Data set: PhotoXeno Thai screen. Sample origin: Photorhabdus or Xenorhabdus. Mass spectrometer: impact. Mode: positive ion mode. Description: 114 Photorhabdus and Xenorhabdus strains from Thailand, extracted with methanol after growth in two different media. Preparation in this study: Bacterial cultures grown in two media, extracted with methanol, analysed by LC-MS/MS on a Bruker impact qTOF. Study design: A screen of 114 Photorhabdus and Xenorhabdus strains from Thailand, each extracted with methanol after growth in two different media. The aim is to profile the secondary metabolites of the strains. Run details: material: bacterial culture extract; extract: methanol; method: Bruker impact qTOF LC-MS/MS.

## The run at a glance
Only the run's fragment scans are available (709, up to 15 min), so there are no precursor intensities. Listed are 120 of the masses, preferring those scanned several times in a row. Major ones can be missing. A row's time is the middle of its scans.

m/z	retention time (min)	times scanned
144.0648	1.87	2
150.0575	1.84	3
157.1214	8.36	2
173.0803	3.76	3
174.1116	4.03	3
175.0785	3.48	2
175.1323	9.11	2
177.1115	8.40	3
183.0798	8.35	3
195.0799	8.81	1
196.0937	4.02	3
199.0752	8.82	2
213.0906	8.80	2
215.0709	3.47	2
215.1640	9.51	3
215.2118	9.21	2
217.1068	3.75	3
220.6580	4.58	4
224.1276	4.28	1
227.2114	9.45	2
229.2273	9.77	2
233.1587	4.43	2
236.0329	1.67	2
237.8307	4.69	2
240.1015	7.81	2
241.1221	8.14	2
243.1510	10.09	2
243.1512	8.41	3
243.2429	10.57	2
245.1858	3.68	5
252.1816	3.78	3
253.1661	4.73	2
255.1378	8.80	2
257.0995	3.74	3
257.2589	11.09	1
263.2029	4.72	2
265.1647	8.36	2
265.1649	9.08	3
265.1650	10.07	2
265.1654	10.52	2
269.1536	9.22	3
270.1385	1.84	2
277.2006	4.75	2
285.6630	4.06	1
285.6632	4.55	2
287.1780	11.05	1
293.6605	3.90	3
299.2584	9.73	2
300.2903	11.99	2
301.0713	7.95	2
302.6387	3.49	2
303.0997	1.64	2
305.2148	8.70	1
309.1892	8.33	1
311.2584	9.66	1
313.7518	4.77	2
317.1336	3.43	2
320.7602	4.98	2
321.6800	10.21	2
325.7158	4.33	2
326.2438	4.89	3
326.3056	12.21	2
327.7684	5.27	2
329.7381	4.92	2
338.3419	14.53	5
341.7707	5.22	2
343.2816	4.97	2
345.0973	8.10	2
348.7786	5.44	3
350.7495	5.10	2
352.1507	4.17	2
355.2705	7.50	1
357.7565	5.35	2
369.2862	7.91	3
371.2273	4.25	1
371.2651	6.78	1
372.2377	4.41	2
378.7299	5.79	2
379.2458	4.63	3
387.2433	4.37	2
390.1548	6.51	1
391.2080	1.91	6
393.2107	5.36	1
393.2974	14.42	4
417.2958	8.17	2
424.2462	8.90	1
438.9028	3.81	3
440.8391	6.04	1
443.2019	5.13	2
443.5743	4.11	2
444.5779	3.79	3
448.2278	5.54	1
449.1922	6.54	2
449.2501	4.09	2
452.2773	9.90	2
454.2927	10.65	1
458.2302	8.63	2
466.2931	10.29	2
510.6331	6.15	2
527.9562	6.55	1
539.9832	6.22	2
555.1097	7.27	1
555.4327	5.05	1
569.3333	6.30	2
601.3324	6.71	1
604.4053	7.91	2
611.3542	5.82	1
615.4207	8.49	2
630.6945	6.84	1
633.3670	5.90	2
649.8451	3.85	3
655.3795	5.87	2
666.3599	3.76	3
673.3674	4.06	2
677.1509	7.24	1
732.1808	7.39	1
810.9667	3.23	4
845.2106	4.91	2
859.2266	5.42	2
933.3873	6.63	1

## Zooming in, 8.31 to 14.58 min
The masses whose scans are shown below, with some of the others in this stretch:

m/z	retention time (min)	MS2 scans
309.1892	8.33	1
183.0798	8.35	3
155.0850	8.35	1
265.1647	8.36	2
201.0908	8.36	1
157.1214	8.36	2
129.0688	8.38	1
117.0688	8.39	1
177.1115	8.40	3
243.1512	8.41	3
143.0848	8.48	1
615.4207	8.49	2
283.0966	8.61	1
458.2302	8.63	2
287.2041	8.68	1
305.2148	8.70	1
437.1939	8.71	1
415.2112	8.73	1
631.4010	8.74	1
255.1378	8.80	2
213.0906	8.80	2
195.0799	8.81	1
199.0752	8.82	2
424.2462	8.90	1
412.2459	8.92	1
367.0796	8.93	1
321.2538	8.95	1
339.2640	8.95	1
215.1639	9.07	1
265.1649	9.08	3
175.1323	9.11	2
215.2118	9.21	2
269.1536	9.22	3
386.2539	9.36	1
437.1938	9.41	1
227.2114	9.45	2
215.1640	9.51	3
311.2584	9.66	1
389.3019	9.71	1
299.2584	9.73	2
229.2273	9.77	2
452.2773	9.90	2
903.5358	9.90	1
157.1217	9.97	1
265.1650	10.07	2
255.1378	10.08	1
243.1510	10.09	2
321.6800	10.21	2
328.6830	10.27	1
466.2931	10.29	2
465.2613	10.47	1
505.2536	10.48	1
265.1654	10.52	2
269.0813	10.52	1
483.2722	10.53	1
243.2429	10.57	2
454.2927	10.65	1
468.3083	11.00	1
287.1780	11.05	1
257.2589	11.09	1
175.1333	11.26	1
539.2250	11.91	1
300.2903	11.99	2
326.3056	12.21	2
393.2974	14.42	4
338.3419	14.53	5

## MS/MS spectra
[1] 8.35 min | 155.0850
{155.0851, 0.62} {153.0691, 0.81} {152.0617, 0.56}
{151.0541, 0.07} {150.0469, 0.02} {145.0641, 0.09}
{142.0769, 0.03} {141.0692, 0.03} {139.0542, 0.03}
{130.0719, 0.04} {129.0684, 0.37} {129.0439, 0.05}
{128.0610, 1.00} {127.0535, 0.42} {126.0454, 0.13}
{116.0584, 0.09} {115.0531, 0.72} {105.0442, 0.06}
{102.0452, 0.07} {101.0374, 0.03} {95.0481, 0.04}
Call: Composition C12H11+; not identified further. Confidence 1.00.
Fragment ions: 115.0531 = C9H7+ loss of C3H4; 127.0535 = C10H7+ loss of C2H4; 129.0684 = C10H9+ loss of C2H2; 155.0851 = C12H11+ precursor

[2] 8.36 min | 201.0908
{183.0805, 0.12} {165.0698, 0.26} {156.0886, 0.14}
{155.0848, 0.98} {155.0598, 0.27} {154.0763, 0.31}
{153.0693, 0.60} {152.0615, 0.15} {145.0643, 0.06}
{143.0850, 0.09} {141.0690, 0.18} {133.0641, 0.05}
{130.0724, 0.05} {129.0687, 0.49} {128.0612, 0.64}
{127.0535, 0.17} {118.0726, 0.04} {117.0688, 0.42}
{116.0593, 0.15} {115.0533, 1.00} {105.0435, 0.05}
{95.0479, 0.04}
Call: Composition C13H13O2+; not identified further. Confidence 0.93.
Fragment ions: 115.0533 = C9H7+ loss of C4H6O2; 117.0688 = C9H9+ loss of C4H4O2; 127.0535 = C10H7+ loss of C3H6O2; 129.0687 = C10H9+ loss of C3H4O2; 133.0641 = C9H9O+ loss of C4H4O; 141.0690 = C11H9+ loss of C2H4O2; 143.0850 = C11H11+ loss of C2H2O2; 145.0643 = C10H9O+ loss of C3H4O; 153.0693 = C12H9+ loss of CH4O2; 155.0848 = C12H11+ loss of CH2O2; 165.0698 = C13H9+ loss of 2 H2O; 183.0805 = C13H11O+ loss of H2O

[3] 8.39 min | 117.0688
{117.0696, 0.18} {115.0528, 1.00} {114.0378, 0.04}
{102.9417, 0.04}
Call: Composition C9H9+; not identified further.

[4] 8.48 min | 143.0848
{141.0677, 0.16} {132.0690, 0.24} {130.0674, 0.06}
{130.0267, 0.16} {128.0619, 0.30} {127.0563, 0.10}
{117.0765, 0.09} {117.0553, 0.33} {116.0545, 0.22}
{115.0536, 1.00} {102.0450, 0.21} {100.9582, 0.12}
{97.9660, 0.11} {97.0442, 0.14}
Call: Composition C11H11+; not identified further. Confidence 0.94.
Fragment ions: 115.0536 = C9H7+ loss of C2H4

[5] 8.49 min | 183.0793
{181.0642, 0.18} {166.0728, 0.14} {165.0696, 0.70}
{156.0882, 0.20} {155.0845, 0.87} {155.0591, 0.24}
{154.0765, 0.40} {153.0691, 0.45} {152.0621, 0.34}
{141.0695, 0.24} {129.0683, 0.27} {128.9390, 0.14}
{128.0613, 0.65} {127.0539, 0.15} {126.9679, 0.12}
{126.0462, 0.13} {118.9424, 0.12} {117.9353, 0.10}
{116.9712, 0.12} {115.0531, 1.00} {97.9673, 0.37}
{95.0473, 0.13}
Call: Composition C13H11O+; not identified further. Confidence 0.99.
Fragment ions: 95.0473 = C6H7O+ loss of C7H4; 115.0531 = C9H7+ loss of C4H4O; 127.0539 = C10H7+ loss of C3H4O; 129.0683 = C10H9+ loss of C3H2O; 141.0695 = C11H9+ loss of C2H2O; 153.0691 = C12H9+ loss of CH2O; 155.0845 = C12H11+ loss of CO; 165.0696 = C13H9+ loss of H2O

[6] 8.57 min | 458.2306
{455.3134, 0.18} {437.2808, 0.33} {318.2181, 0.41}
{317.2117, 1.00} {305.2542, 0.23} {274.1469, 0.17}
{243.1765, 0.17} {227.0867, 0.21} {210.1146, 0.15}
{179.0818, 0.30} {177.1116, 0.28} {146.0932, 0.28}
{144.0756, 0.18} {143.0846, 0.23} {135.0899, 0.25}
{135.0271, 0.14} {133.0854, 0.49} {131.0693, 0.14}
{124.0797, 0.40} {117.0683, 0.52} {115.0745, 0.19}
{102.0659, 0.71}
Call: Best ion formula, uncertain: C22H37NO7P+. A better scan would help confirm this. Confidence 0.66.
Fragment ions: 115.0745 = C6H11O2+; 117.0683 = C9H9+; 131.0693 = C6H11O3+; 133.0854 = C6H13O3+; 143.0846 = C11H11+; 177.1116 = C8H17O4+; 179.0818 = C7H16O3P+; 227.0867 = C18H11+; 317.2117 = C20H29O3+ loss of C2H8NO4P; 318.2181 = C16H33NO3P+ loss of C6H4O4

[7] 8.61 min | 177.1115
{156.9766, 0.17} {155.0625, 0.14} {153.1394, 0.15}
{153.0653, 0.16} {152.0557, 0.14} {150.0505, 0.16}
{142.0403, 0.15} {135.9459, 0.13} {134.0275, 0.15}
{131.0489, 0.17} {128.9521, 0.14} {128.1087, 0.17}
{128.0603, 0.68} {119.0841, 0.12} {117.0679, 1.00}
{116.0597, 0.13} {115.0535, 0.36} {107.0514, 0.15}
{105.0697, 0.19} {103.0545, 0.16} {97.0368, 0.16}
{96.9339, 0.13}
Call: Formula: undetermined. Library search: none.

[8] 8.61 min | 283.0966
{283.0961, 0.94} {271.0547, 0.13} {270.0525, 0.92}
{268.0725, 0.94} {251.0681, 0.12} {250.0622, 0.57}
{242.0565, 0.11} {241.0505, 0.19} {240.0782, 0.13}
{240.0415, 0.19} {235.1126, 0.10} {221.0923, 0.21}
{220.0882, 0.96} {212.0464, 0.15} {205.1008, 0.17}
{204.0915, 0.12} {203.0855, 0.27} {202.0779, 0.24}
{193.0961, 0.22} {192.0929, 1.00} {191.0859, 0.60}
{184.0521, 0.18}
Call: Precursor loses C3H6 to 241.0505. Ranked ion formulas (unconfirmed): C17H15O4+ 0.28. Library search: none.

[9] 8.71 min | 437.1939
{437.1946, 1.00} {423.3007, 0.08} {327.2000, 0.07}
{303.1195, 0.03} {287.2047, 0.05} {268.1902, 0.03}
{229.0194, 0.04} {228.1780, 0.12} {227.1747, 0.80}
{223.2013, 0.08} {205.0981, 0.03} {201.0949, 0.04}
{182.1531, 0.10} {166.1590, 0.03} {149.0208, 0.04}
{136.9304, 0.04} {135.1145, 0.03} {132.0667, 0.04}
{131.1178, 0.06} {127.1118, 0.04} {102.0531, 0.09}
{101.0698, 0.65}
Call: Best ion formula, uncertain: C24H30NaO6+. Another ion of the same compound would help confirm this.

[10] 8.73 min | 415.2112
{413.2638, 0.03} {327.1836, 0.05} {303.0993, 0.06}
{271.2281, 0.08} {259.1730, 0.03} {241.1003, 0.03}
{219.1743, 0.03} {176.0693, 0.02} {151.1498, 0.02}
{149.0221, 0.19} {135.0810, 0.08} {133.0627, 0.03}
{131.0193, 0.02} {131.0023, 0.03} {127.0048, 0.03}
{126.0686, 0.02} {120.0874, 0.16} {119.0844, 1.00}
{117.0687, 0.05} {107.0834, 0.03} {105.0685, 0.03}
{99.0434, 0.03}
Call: Likely formula C24H30O6 ([M+H]+, ion C24H31O6+). Confidence 0.79.
Fragment ions: 117.0687 = C9H9+; 119.0844 = C9H11+; 135.0810 = C9H11O+; 149.0221 = C8H5O3+
Structure candidates for C24H30O6 [M+H]+, most likely first: Dimethyldibenzylidene sorbitol, Cc1ccc(C2OC3COC(c4ccc(C)c(C)c4)OC3C(C(O)CO)O2)cc1C 7%; CCc1ccc(C2OC3COC(c4ccc(CC)cc4)OC3C(C(O)CO)O2)cc1 5%; something else 88%

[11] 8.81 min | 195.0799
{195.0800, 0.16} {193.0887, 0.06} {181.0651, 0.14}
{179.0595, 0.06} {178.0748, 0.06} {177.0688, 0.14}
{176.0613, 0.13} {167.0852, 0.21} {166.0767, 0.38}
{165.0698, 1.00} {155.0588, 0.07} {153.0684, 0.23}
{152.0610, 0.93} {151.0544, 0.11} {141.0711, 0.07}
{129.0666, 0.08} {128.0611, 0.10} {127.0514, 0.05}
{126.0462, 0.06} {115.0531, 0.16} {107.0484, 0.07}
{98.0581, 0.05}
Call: Composition C14H11O+; not identified further. Confidence 1.00.
Fragment ions: 107.0484 = C7H7O+ loss of C7H4; 115.0531 = C9H7+ loss of C5H4O; 151.0544 = C12H7+ loss of C2H4O; 153.0684 = C12H9+ loss of C2H2O; 165.0698 = C13H9+ loss of CH2O; 167.0852 = C13H11+ loss of CO; 177.0688 = C14H9+ loss of H2O; 181.0651 = C13H9O+ loss of CH2; 195.0800 = C14H11O+ precursor

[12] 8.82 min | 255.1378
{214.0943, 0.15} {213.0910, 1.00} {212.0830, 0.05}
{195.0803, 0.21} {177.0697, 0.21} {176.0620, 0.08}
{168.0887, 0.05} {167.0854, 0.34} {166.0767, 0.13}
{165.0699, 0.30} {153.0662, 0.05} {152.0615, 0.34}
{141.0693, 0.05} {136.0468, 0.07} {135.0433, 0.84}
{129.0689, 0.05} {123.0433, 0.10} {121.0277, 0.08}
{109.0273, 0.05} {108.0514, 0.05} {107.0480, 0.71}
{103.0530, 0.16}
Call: Likely calcium adduct ion: CaC14H24Na+. Confidence 0.52.

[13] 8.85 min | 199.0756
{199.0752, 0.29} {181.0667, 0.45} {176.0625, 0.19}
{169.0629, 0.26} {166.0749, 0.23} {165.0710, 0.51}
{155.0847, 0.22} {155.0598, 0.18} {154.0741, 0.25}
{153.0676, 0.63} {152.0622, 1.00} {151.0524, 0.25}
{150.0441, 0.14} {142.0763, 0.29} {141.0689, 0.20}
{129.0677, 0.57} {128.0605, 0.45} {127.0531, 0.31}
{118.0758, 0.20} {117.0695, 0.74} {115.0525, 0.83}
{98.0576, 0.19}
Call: Best ion formula, uncertain: C13H11O2+. A better scan would help confirm this. Confidence 0.80.
Fragment ions: 115.0525 = C9H7+ loss of C4H4O2; 117.0695 = C9H9+ loss of C4H2O2; 127.0531 = C10H7+ loss of C3H4O2; 129.0677 = C10H9+ loss of C3H2O2; 141.0689 = C11H9+ loss of C2H2O2; 151.0524 = C12H7+ loss of CH4O2; 153.0676 = C12H9+ loss of CH2O2; 155.0847 = C12H11+ loss of CO2; 169.0629 = C12H9O+ loss of CH2O; 199.0752 = C13H11O2+ precursor

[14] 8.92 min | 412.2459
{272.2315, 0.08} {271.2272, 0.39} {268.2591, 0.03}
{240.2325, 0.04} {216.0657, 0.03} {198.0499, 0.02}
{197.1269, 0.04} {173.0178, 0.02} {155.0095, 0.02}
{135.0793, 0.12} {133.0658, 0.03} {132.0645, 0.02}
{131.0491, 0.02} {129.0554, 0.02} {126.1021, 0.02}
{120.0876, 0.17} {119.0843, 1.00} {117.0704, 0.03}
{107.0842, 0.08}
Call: Composition C18H39NO7P+; not identified further. Confidence 1.00. Class: Glycerophospholipids.
Fragment ions: 107.0842 = C8H11+; 119.0843 = C9H11+; 135.0793 = C9H11O+; 240.2325 = C15H30NO+ loss of C3H9O6P; 271.2272 = C16H31O3+ loss of C2H8NO4P

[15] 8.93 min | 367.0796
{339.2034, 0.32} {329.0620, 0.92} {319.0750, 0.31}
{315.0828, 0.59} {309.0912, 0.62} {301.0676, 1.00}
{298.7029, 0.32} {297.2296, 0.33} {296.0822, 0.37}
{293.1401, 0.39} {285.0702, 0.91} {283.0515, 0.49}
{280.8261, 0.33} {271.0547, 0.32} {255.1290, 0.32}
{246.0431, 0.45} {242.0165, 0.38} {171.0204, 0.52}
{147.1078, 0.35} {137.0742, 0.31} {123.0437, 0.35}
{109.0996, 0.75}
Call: Best ion formula, uncertain: C18H16NaO7+. Another ion of the same compound would help confirm this.

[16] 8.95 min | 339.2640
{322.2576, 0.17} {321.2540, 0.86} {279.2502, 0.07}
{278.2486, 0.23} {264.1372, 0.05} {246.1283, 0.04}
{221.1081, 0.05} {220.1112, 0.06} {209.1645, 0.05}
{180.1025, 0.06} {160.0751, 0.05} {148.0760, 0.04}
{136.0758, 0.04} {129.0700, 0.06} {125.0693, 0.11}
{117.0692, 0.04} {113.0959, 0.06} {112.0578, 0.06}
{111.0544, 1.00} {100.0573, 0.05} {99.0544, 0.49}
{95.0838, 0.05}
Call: Best ion formula, uncertain: C19H35N2O3+. Confidence 0.57.
Fragment ions: 95.0838 = C7H11+; 99.0544 = C4H7N2O+; 111.0544 = C5H7N2O+; 113.0959 = C7H13O+; 117.0692 = C9H9+; 125.0693 = C6H9N2O+; 129.0700 = C10H9+; 148.0760 = C9H10NO+; 160.0751 = C10H10NO+; 180.1025 = C10H14NO2+ loss of C9H21NO; 209.1645 = C12H21N2O+ loss of C7H14O2; 278.2486 = C18H32NO+ loss of CH3NO2; 321.2540 = C19H33N2O2+ loss of H2O

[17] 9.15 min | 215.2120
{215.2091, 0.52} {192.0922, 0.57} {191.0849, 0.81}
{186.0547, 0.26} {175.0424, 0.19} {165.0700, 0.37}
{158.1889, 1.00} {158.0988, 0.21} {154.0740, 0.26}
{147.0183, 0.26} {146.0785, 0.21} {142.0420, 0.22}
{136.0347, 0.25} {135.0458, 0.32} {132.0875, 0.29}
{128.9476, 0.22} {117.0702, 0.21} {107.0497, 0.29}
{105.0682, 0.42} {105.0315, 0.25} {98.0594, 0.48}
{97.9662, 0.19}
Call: By mass alone: 158.1889 C10H24N+. Formula: undetermined. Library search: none.

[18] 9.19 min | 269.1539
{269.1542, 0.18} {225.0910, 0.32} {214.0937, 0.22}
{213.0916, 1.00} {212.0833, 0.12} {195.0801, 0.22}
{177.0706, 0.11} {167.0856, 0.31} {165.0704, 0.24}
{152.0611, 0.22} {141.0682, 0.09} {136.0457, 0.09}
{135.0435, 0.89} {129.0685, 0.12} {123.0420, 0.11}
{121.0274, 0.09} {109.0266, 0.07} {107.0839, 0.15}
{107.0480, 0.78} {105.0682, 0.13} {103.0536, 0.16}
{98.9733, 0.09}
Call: Likely calcium adduct ion: CaC15H26Na+. Confidence 0.51.

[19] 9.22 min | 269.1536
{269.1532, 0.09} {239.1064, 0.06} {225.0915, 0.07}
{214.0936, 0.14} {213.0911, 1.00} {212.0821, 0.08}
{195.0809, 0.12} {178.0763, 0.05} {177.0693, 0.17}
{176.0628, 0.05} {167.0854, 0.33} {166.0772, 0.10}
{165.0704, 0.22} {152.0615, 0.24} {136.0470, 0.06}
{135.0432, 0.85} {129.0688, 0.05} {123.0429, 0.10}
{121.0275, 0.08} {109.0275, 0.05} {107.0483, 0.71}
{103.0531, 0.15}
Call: Likely calcium adduct ion: CaC15H26Na+. Confidence 0.51.

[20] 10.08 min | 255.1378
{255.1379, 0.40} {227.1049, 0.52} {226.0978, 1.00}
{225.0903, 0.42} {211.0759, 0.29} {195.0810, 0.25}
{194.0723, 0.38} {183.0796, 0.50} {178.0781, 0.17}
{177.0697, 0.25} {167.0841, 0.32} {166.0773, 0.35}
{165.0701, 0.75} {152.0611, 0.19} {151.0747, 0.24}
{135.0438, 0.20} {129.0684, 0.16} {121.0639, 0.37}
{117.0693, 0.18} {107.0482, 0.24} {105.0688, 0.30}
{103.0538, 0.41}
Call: Likely calcium adduct ion: CaC16H23+. Confidence 0.56.

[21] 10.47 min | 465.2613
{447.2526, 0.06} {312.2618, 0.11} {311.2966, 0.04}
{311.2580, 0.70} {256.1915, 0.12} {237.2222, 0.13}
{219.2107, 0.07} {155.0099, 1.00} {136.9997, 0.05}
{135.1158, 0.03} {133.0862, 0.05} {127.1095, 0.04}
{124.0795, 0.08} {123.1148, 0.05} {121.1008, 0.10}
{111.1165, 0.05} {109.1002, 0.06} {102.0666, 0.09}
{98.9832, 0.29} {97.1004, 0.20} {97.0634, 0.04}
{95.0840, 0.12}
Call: Composition C22H42O8P+; not identified further. Confidence 0.91.
Fragment ions: 95.0840 = C7H11+; 97.1004 = C7H13+; 98.9832 = H4O4P+; 109.1002 = C8H13+; 111.1165 = C8H15+; 121.1008 = C9H13+; 123.1148 = C9H15+; 133.0862 = C6H13O3+; 136.9997 = C3H6O4P+; 155.0099 = C3H8O5P+; 219.2107 = C16H27+; 237.2222 = C16H29O+; 311.2580 = C19H35O3+ loss of C3H7O5P; 447.2526 = C22H40O7P+ loss of H2O

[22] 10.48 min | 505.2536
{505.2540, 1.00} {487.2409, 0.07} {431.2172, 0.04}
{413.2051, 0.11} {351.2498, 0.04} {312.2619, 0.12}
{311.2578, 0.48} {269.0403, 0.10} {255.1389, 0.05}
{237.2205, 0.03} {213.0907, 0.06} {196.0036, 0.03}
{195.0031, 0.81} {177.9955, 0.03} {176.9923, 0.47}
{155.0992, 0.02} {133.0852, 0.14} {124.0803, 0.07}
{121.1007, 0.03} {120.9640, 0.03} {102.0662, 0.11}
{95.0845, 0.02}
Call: Lipid LPG 16:1 (C22H43O9P, [M+Na]+); chains and positions are not fixed. Confidence 0.94.
Fragment ions: 133.0852 = C6H13O3+; 213.0907 = C14H13O2+; 255.1389 = C17H19O2+; 311.2578 = C19H35O3+ loss of C3H8NaO6P; 487.2409 = C22H41NaO8P+ loss of H2O; 505.2540 = C22H43NaO9P+ precursor

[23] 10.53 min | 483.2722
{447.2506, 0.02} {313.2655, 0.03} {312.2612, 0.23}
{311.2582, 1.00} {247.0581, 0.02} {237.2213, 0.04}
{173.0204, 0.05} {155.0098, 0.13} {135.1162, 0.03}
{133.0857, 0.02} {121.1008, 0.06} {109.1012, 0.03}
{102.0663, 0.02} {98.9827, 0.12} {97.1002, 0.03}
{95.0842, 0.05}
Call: Elutes with scan 22, and the two masses fit one molecule, C22H43O9P, as [M+Na]+ there and [M+H]+ here. So this ion is probably C22H44O9P+.
Fragment ions: 95.0842 = C7H11+; 98.9827 = H4O4P+; 121.1008 = C9H13+; 155.0098 = C3H8O5P+; 237.2213 = C16H29O+; 311.2582 = C19H35O3+ loss of C3H9O6P

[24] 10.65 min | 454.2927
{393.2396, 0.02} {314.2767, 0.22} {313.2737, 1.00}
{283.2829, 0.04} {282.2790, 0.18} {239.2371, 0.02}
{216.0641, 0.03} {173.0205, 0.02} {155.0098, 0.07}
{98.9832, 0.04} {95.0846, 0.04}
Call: LPE 16:0, C21H44NO7P, [M+H]+ (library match).
Fragment ions: 95.0846 = C7H11+; 155.0098 = C3H8O5P+; 239.2371 = C16H31O+; 282.2790 = C18H36NO+ loss of C3H9O6P; 313.2737 = C19H37O3+ loss of C2H8NO4P; 393.2396 = C19H38O6P+ loss of C2H7NO

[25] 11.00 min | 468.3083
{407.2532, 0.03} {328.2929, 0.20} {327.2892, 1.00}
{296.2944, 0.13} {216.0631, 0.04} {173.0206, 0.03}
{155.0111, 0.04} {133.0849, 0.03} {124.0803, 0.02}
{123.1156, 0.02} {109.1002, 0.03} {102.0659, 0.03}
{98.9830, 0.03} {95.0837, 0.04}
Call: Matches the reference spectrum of LPE 17:0: C22H46NO7P, ion [M+H]+.
Fragment ions: 95.0837 = C7H11+; 109.1002 = C8H13+; 123.1156 = C9H15+; 133.0849 = C6H13O3+; 296.2944 = C19H38NO+ loss of C3H9O6P; 327.2892 = C20H39O3+ loss of C2H8NO4P; 407.2532 = C20H40O6P+ loss of C2H7NO

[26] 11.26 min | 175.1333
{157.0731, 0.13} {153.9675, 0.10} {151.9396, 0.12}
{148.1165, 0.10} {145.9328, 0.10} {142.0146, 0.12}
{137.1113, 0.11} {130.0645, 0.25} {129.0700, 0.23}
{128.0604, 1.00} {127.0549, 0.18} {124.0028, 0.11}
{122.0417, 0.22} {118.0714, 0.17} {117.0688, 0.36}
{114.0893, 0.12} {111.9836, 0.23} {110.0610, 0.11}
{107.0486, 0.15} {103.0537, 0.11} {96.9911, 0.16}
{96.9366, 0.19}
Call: Formula: undetermined. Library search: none.

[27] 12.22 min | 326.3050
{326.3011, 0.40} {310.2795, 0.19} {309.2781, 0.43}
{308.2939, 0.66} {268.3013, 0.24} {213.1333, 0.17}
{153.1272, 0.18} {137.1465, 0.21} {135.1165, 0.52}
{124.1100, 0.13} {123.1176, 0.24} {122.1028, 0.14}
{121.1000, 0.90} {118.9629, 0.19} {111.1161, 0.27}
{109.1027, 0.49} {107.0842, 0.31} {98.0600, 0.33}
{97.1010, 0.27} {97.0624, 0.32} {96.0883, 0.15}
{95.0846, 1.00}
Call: Best ion formula, uncertain: C20H40NO2+. Confidence 0.80.
Fragment ions: 95.0846 = C7H11+; 97.0624 = C6H9O+; 97.1010 = C7H13+; 98.0600 = C5H8NO+; 107.0842 = C8H11+; 111.1161 = C8H15+; 121.1000 = C9H13+; 123.1176 = C9H15+; 124.1100 = C8H14N+; 135.1165 = C10H15+; 153.1272 = C10H17O+ loss of C10H23NO; 268.3013 = C18H38N+ loss of C2H2O2; 308.2939 = C20H38NO+ loss of H2O; 309.2781 = C20H37O2+ loss of NH3; 326.3011 = C20H40NO2+ precursor

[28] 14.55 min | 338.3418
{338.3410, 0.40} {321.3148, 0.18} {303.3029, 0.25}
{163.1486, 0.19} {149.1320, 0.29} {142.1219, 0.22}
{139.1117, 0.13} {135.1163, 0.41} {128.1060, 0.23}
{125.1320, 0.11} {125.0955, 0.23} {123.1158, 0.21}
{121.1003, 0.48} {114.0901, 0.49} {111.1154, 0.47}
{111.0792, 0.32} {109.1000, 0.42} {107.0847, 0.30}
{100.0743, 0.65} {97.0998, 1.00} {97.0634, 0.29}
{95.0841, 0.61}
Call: Lipid FA 22:1 amide (C22H43NO, [M+H]+); chains and positions are not fixed. Confidence 0.96.
Fragment ions: 95.0841 = C7H11+; 97.0634 = C6H9O+; 97.0998 = C7H13+; 100.0743 = C5H10NO+; 107.0847 = C8H11+; 109.1000 = C8H13+; 111.0792 = C7H11O+; 111.1154 = C8H15+; 114.0901 = C6H12NO+; 121.1003 = C9H13+; 123.1158 = C9H15+; 125.0955 = C8H13O+; 125.1320 = C9H17+; 128.1060 = C7H14NO+; 135.1163 = C10H15+; 139.1117 = C9H15O+ loss of C13H29N; 142.1219 = C8H16NO+ loss of C14H28; 149.1320 = C11H17+; 163.1486 = C12H19+; 303.3029 = C22H39+ loss of H2O + NH3; 321.3148 = C22H41O+ loss of NH3; 338.3410 = C22H44NO+ precursor

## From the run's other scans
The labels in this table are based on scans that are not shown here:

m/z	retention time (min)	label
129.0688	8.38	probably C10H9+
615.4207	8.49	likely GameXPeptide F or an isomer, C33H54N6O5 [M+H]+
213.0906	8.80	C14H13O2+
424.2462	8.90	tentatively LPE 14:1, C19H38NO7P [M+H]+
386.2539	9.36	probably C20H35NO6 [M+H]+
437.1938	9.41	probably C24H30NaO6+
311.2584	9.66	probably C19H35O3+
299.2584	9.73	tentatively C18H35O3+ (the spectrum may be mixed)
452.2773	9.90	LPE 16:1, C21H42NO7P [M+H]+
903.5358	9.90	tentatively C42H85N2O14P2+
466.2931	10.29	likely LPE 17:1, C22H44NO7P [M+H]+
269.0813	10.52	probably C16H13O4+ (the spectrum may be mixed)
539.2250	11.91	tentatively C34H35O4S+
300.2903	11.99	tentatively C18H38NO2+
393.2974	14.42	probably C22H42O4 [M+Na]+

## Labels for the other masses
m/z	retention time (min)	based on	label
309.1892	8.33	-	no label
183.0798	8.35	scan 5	C13H11O+
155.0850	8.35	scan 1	C12H11+
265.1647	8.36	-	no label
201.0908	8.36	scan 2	C13H13O2+
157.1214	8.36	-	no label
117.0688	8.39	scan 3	probably C9H9+
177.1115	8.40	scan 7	no label
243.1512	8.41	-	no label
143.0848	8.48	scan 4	C11H11+
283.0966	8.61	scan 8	no label
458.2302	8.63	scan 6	tentatively C22H37NO7P+
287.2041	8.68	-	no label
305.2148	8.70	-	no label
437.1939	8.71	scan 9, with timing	probably [M+Na]+ of the molecule that gives 415.2112 (C24H30O6)
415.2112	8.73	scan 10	probably C24H30O6 [M+H]+
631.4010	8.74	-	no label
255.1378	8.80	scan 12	probably a calcium adduct ion
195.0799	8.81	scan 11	C14H11O+
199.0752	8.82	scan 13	tentatively C13H11O2+
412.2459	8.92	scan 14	C18H39NO7P+
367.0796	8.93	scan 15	tentatively C18H16NaO7+
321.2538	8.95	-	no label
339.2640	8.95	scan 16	tentatively C19H35N2O3+
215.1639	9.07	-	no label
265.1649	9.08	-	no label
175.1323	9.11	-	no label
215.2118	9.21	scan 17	no label
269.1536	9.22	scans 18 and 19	probably a calcium adduct ion
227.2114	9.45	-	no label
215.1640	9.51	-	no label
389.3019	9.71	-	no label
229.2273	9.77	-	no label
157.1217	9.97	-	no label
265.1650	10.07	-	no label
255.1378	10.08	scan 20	probably a calcium adduct ion
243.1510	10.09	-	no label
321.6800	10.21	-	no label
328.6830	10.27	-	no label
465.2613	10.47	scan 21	C22H42O8P+
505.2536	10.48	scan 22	LPG 16:1, C22H43O9P [M+Na]+
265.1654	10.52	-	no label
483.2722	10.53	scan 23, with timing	probably [M+H]+ of the molecule that gives 505.2536 (LPG 16:1)
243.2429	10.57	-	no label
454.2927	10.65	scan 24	putatively LPE 16:0, C21H44NO7P [M+H]+
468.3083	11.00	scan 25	putatively LPE 17:0, C22H46NO7P [M+H]+
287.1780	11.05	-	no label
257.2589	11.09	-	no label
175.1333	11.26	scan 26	no label
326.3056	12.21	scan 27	tentatively C20H40NO2+
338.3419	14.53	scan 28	FA 22:1 amide, C22H43NO [M+H]+, usually a lab contaminant

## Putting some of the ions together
- At 8.73 min, 2 masses probably come from one molecule, C24H30O6: 415.2112 [M+H]+ and 437.1939 [M+Na]+.
- At 10.48 min, 2 masses probably come from one molecule, LPG 16:1 (C22H43O9P): 505.2536 [M+Na]+ and 483.2722 [M+H]+.